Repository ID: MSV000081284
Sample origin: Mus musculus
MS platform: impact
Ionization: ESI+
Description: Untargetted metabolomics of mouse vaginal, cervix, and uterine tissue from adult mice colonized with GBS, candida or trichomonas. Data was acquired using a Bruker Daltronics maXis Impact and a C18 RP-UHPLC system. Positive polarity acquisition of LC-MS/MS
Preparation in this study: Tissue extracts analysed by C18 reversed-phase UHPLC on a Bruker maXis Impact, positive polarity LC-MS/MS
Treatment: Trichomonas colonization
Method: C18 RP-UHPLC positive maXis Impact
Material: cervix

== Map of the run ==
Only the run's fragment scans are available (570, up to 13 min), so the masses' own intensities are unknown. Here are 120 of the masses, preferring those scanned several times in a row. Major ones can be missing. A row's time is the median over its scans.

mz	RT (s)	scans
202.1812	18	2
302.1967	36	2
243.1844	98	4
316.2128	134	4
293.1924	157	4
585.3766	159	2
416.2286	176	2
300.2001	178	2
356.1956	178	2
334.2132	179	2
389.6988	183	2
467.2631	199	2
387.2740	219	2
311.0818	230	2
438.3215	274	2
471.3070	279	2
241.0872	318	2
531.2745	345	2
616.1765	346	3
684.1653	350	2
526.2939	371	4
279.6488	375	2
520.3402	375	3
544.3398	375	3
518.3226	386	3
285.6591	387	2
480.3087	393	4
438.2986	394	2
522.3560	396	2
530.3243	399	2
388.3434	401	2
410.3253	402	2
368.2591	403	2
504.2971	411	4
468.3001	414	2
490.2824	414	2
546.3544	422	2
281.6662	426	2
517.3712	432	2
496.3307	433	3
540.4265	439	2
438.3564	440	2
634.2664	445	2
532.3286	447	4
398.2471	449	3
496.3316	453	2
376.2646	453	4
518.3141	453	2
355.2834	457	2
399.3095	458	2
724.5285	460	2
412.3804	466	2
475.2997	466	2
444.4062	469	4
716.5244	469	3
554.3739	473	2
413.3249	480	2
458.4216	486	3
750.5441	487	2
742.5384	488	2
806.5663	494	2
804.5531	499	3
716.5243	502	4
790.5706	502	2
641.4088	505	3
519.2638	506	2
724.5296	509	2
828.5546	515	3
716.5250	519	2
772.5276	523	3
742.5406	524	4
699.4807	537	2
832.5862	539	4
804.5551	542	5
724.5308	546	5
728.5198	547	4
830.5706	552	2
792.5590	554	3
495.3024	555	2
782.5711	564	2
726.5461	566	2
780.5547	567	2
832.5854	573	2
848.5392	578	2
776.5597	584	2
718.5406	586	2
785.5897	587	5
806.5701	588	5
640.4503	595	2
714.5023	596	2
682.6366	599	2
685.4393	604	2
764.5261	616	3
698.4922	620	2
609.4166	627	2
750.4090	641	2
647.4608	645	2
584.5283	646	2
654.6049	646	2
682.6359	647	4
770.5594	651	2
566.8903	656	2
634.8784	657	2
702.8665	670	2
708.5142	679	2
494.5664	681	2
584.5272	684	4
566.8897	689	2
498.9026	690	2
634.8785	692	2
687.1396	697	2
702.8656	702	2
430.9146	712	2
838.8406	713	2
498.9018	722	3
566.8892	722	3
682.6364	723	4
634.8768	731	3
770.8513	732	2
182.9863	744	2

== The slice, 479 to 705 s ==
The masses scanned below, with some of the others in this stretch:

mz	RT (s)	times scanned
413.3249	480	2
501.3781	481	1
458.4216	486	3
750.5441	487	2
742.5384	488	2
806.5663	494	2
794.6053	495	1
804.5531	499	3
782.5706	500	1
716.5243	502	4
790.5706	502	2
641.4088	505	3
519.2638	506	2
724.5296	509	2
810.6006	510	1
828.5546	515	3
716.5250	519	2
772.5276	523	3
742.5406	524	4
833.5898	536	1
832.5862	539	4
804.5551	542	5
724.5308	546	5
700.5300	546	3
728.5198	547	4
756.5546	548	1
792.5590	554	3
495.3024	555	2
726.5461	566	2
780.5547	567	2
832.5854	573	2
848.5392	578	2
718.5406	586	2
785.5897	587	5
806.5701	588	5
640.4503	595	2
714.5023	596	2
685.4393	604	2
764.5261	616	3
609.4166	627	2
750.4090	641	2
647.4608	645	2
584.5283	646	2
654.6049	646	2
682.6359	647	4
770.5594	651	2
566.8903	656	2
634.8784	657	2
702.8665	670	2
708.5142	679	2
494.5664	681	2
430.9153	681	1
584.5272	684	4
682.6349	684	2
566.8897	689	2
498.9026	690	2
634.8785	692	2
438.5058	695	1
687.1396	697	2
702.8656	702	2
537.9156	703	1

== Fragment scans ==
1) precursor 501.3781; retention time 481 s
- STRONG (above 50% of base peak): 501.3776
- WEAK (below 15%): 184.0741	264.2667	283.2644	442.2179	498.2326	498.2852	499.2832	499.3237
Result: Best ion formula, uncertain: C26H54NaO7+. Another ion of the same compound would help confirm this.

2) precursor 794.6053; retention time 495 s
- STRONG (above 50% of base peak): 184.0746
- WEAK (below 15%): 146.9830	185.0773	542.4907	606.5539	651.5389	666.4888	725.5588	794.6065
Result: Ion C46H85NO7P+, likely [M+H]+ of C46H84NO7P; structure open. (p = 0.75). Likely class: Glycerophospholipids. A better scan would help confirm this.
Annotated peaks: m/z 184.0746 C5H15NO4P+; m/z 666.4888 C38H69NO6P+; m/z 794.6065 precursor

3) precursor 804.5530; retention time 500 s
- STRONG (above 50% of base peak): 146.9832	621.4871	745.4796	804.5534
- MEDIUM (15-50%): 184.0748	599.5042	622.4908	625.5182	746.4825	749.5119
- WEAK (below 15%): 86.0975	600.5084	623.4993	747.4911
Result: A weak lead: PC 36:4, C44H80NO8P, [M+Na]+. (p = 0.60).
Annotated peaks: m/z 86.0975 C5H12N+; m/z 146.9832 C2H5NaO4P+; m/z 745.4796 C41H71NaO8P+ loss of C3H9N; m/z 749.5119 C41H75NaO8P+ loss of C3H5N; m/z 804.5534 precursor

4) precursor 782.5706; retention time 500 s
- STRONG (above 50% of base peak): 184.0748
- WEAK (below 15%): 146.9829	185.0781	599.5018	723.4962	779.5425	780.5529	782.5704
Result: Elutes with scan 3, and together they fit one molecule, C44H80NO8P, as [M+Na]+ there and [M+H]+ here. Going by this scan only: Lipid PC 34:1 (C42H82NO8P, [M+Na]+), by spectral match. Sum composition; the individual chains are not resolved.
Annotated peaks: m/z 146.9829 C2H5NaO4P+; m/z 782.5704 precursor

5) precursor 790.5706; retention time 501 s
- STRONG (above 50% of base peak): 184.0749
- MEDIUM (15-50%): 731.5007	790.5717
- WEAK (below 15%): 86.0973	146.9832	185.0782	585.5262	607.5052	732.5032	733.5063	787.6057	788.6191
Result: Best ion formula, uncertain: C44H82NNaO7P+. (p = 0.74).
Annotated peaks: m/z 146.9832 C2H5NaO4P+; m/z 731.5007 C41H73NaO7P+ loss of C3H9N; m/z 790.5717 precursor

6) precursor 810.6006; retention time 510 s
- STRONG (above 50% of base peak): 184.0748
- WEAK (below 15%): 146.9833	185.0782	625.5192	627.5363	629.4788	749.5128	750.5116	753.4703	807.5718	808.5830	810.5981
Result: Likely the lipid PC 38:4 (C46H84NO8P, [M+H]+). A better scan would help confirm this. (p = 0.72).
Annotated peaks: m/z 184.0748 C5H15NO4P+; m/z 625.5192 C34H74O7P+; m/z 627.5363 C41H71O4+; m/z 810.5981 precursor

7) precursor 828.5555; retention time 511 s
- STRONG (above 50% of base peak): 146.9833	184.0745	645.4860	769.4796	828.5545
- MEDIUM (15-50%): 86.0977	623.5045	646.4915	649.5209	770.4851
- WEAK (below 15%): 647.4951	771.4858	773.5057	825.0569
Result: Best ion formula, uncertain: C46H80NNaO8P+. (p = 0.89). Likely class: Glycerophospholipids.
Annotated peaks: m/z 86.0977 C5H12N+; m/z 146.9833 C2H5NaO4P+; m/z 769.4796 C43H71NaO8P+ loss of C3H9N; m/z 828.5545 precursor

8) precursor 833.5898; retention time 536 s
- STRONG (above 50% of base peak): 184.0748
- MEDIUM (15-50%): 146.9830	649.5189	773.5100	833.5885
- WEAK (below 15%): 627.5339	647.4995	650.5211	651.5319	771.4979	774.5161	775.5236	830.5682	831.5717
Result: Likely the lipid PC 40:7 (C48H82NO8P, [M+H]+). The selected precursor is its M+1 isotope peak. (p = 0.85)

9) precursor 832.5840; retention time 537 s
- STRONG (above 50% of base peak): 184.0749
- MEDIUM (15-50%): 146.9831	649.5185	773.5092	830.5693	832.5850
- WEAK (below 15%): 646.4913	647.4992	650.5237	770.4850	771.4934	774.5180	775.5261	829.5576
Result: Best ion formula, uncertain: C48H83NO8P+. A better scan would help confirm this.

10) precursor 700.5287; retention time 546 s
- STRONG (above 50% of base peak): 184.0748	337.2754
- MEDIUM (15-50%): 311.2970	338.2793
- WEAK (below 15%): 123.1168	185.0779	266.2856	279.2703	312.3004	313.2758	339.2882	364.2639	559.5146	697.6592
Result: Best ion formula, uncertain: C39H75NO7P+. (p = 0.69). Likely class: Glycerophospholipids.
Annotated peaks: m/z 184.0748 C5H15NO4P+; m/z 279.2703 C19H35O+; m/z 311.2970 C20H39O2+; m/z 313.2758 C19H37O3+; m/z 337.2754 C21H37O3+; m/z 559.5146 C37H67O3+

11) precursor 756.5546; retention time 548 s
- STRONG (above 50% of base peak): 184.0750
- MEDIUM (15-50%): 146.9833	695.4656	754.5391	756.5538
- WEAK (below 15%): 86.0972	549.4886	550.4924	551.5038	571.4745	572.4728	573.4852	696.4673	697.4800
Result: Ion C42H79NO8P+, likely [M+H]+ of C42H78NO8P; structure open. (p = 0.87). Likely class: Glycerophospholipids.
Annotated peaks: m/z 86.0972 C5H12N+; m/z 184.0750 C5H15NO4P+; m/z 549.4886 C35H65O4+; m/z 571.4745 C37H63O4+; m/z 572.4728 C36H62NO4+; m/z 756.5538 precursor

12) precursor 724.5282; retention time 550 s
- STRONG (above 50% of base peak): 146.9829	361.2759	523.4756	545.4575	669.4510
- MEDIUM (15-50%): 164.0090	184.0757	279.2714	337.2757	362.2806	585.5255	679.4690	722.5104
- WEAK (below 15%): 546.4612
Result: Best ion formula, uncertain: C41H75NO7P+.

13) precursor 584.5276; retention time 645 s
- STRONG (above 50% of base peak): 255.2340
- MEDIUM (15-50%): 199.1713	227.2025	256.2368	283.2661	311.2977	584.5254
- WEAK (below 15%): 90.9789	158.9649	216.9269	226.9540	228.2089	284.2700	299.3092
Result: Formula candidates: C35H70NO5+, score 0.73. Assuming C35H70NO5+: assigned product ions: 311.2977 C20H39O2+, 283.2661 C18H35O2+, 255.2340 C16H31O2+, 227.2025 C14H27O2+, 199.1713 C12H23O2+. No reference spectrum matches.

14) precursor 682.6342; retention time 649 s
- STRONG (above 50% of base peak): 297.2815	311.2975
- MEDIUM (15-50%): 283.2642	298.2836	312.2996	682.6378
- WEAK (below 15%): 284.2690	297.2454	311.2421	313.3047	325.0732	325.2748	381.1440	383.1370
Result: Best ion formula, uncertain: C42H84NO5+. (p = 0.64).
Annotated peaks: m/z 283.2642 C18H35O2+; m/z 297.2454 C18H33O3+; m/z 297.2815 C19H37O2+; m/z 311.2975 C20H39O2+; m/z 325.2748 C20H37O3+

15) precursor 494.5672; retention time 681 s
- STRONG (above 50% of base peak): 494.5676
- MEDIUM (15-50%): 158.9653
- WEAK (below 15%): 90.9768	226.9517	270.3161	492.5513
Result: Likely inorganic or metal-containing ion. A better scan would help confirm this. (p = 0.78)

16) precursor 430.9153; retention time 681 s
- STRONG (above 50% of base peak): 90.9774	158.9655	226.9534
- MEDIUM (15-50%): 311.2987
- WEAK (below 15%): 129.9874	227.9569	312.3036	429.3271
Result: Likely salt cluster ion. (p = 0.84)

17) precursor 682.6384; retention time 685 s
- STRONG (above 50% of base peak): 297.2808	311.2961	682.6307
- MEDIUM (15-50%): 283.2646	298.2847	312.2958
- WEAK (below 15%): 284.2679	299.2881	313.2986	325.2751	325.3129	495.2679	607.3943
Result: Formula candidates: C42H84NO5+, score 0.41. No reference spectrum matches.

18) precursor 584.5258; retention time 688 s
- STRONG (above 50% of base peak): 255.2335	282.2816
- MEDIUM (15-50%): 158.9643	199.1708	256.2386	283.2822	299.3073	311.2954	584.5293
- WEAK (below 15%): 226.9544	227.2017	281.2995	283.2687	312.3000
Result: Formula candidates: C35H70NO5+, score 0.53. Assuming C35H70NO5+: peaks explained: 311.2954 C20H39O2+, 282.2816 C18H36NO+, 255.2335 C16H31O2+, 227.2017 C14H27O2+, 199.1708 C12H23O2+. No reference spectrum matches.

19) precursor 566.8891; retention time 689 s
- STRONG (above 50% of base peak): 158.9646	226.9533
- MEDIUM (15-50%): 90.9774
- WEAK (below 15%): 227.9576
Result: Likely salt cluster ion. (p = 0.80)

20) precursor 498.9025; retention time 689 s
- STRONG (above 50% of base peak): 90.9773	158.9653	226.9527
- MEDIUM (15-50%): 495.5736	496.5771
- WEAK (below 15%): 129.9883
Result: Likely salt cluster ion. (p = 0.96)

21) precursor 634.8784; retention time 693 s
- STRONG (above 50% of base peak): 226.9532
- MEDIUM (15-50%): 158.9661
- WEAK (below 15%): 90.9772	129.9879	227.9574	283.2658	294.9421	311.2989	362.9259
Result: Likely salt cluster ion. (p = 0.80)

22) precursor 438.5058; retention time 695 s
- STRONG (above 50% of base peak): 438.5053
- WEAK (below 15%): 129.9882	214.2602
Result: Likely inorganic or metal-containing ion. (p = 0.80)

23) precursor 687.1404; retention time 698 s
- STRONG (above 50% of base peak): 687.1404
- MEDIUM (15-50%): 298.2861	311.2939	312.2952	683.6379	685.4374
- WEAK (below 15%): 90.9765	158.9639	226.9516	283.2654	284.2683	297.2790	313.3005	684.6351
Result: Likely inorganic or metal-containing ion. A better scan would help confirm this. (p = 0.78)

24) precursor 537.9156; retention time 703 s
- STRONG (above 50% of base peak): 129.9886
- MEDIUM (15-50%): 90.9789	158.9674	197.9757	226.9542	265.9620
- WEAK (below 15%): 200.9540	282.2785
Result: Likely inorganic or metal-containing ion. (p = 0.80)

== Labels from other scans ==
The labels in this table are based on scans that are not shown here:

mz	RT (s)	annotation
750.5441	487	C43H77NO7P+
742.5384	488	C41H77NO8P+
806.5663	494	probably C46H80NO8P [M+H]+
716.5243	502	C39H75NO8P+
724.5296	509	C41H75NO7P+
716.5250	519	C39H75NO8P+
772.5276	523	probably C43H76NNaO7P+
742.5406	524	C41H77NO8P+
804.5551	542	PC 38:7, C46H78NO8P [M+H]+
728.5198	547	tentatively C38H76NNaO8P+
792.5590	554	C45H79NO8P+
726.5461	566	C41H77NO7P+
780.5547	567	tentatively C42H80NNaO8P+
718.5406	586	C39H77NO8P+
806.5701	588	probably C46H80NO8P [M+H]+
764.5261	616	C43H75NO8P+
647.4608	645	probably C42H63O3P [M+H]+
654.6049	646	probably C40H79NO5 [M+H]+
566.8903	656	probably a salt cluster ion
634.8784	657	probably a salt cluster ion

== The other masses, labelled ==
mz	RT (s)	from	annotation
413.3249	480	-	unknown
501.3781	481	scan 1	tentatively C26H54NaO7+
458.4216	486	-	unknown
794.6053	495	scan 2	probably C46H84NO7P [M+H]+
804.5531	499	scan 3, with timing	tentatively PC 36:4, C44H80NO8P [M+Na]+, though it may just be [M+2Na-H]+ of the molecule that gives 782.5706 (putatively PC 34:1)
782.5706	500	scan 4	putatively PC 34:1, C42H82NO8P [M+Na]+
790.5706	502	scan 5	tentatively C44H82NNaO7P+
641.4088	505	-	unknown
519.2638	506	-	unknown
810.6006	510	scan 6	likely PC 38:4, C46H84NO8P [M+H]+
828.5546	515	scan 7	tentatively C46H80NNaO8P+
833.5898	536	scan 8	perhaps an isotope peak of C48H83NO8P+
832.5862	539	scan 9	tentatively C48H83NO8P+
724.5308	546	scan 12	tentatively C41H75NO7P+
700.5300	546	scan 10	tentatively C39H75NO7P+
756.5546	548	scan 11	probably C42H78NO8P [M+H]+
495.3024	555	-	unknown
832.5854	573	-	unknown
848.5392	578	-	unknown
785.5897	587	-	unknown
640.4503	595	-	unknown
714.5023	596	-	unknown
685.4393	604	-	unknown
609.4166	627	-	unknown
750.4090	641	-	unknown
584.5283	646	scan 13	unknown
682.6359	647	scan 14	tentatively C42H84NO5+
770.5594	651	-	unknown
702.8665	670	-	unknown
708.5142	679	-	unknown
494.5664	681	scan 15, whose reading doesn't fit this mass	unknown
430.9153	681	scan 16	probably a salt cluster ion
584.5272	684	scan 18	unknown
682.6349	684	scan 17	unknown
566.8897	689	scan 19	probably a salt cluster ion
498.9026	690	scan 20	probably a salt cluster ion
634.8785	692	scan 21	probably a salt cluster ion
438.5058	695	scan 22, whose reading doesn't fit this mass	unknown
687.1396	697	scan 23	probably an inorganic or metal-containing ion
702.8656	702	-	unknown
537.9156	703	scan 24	probably an inorganic or metal-containing ion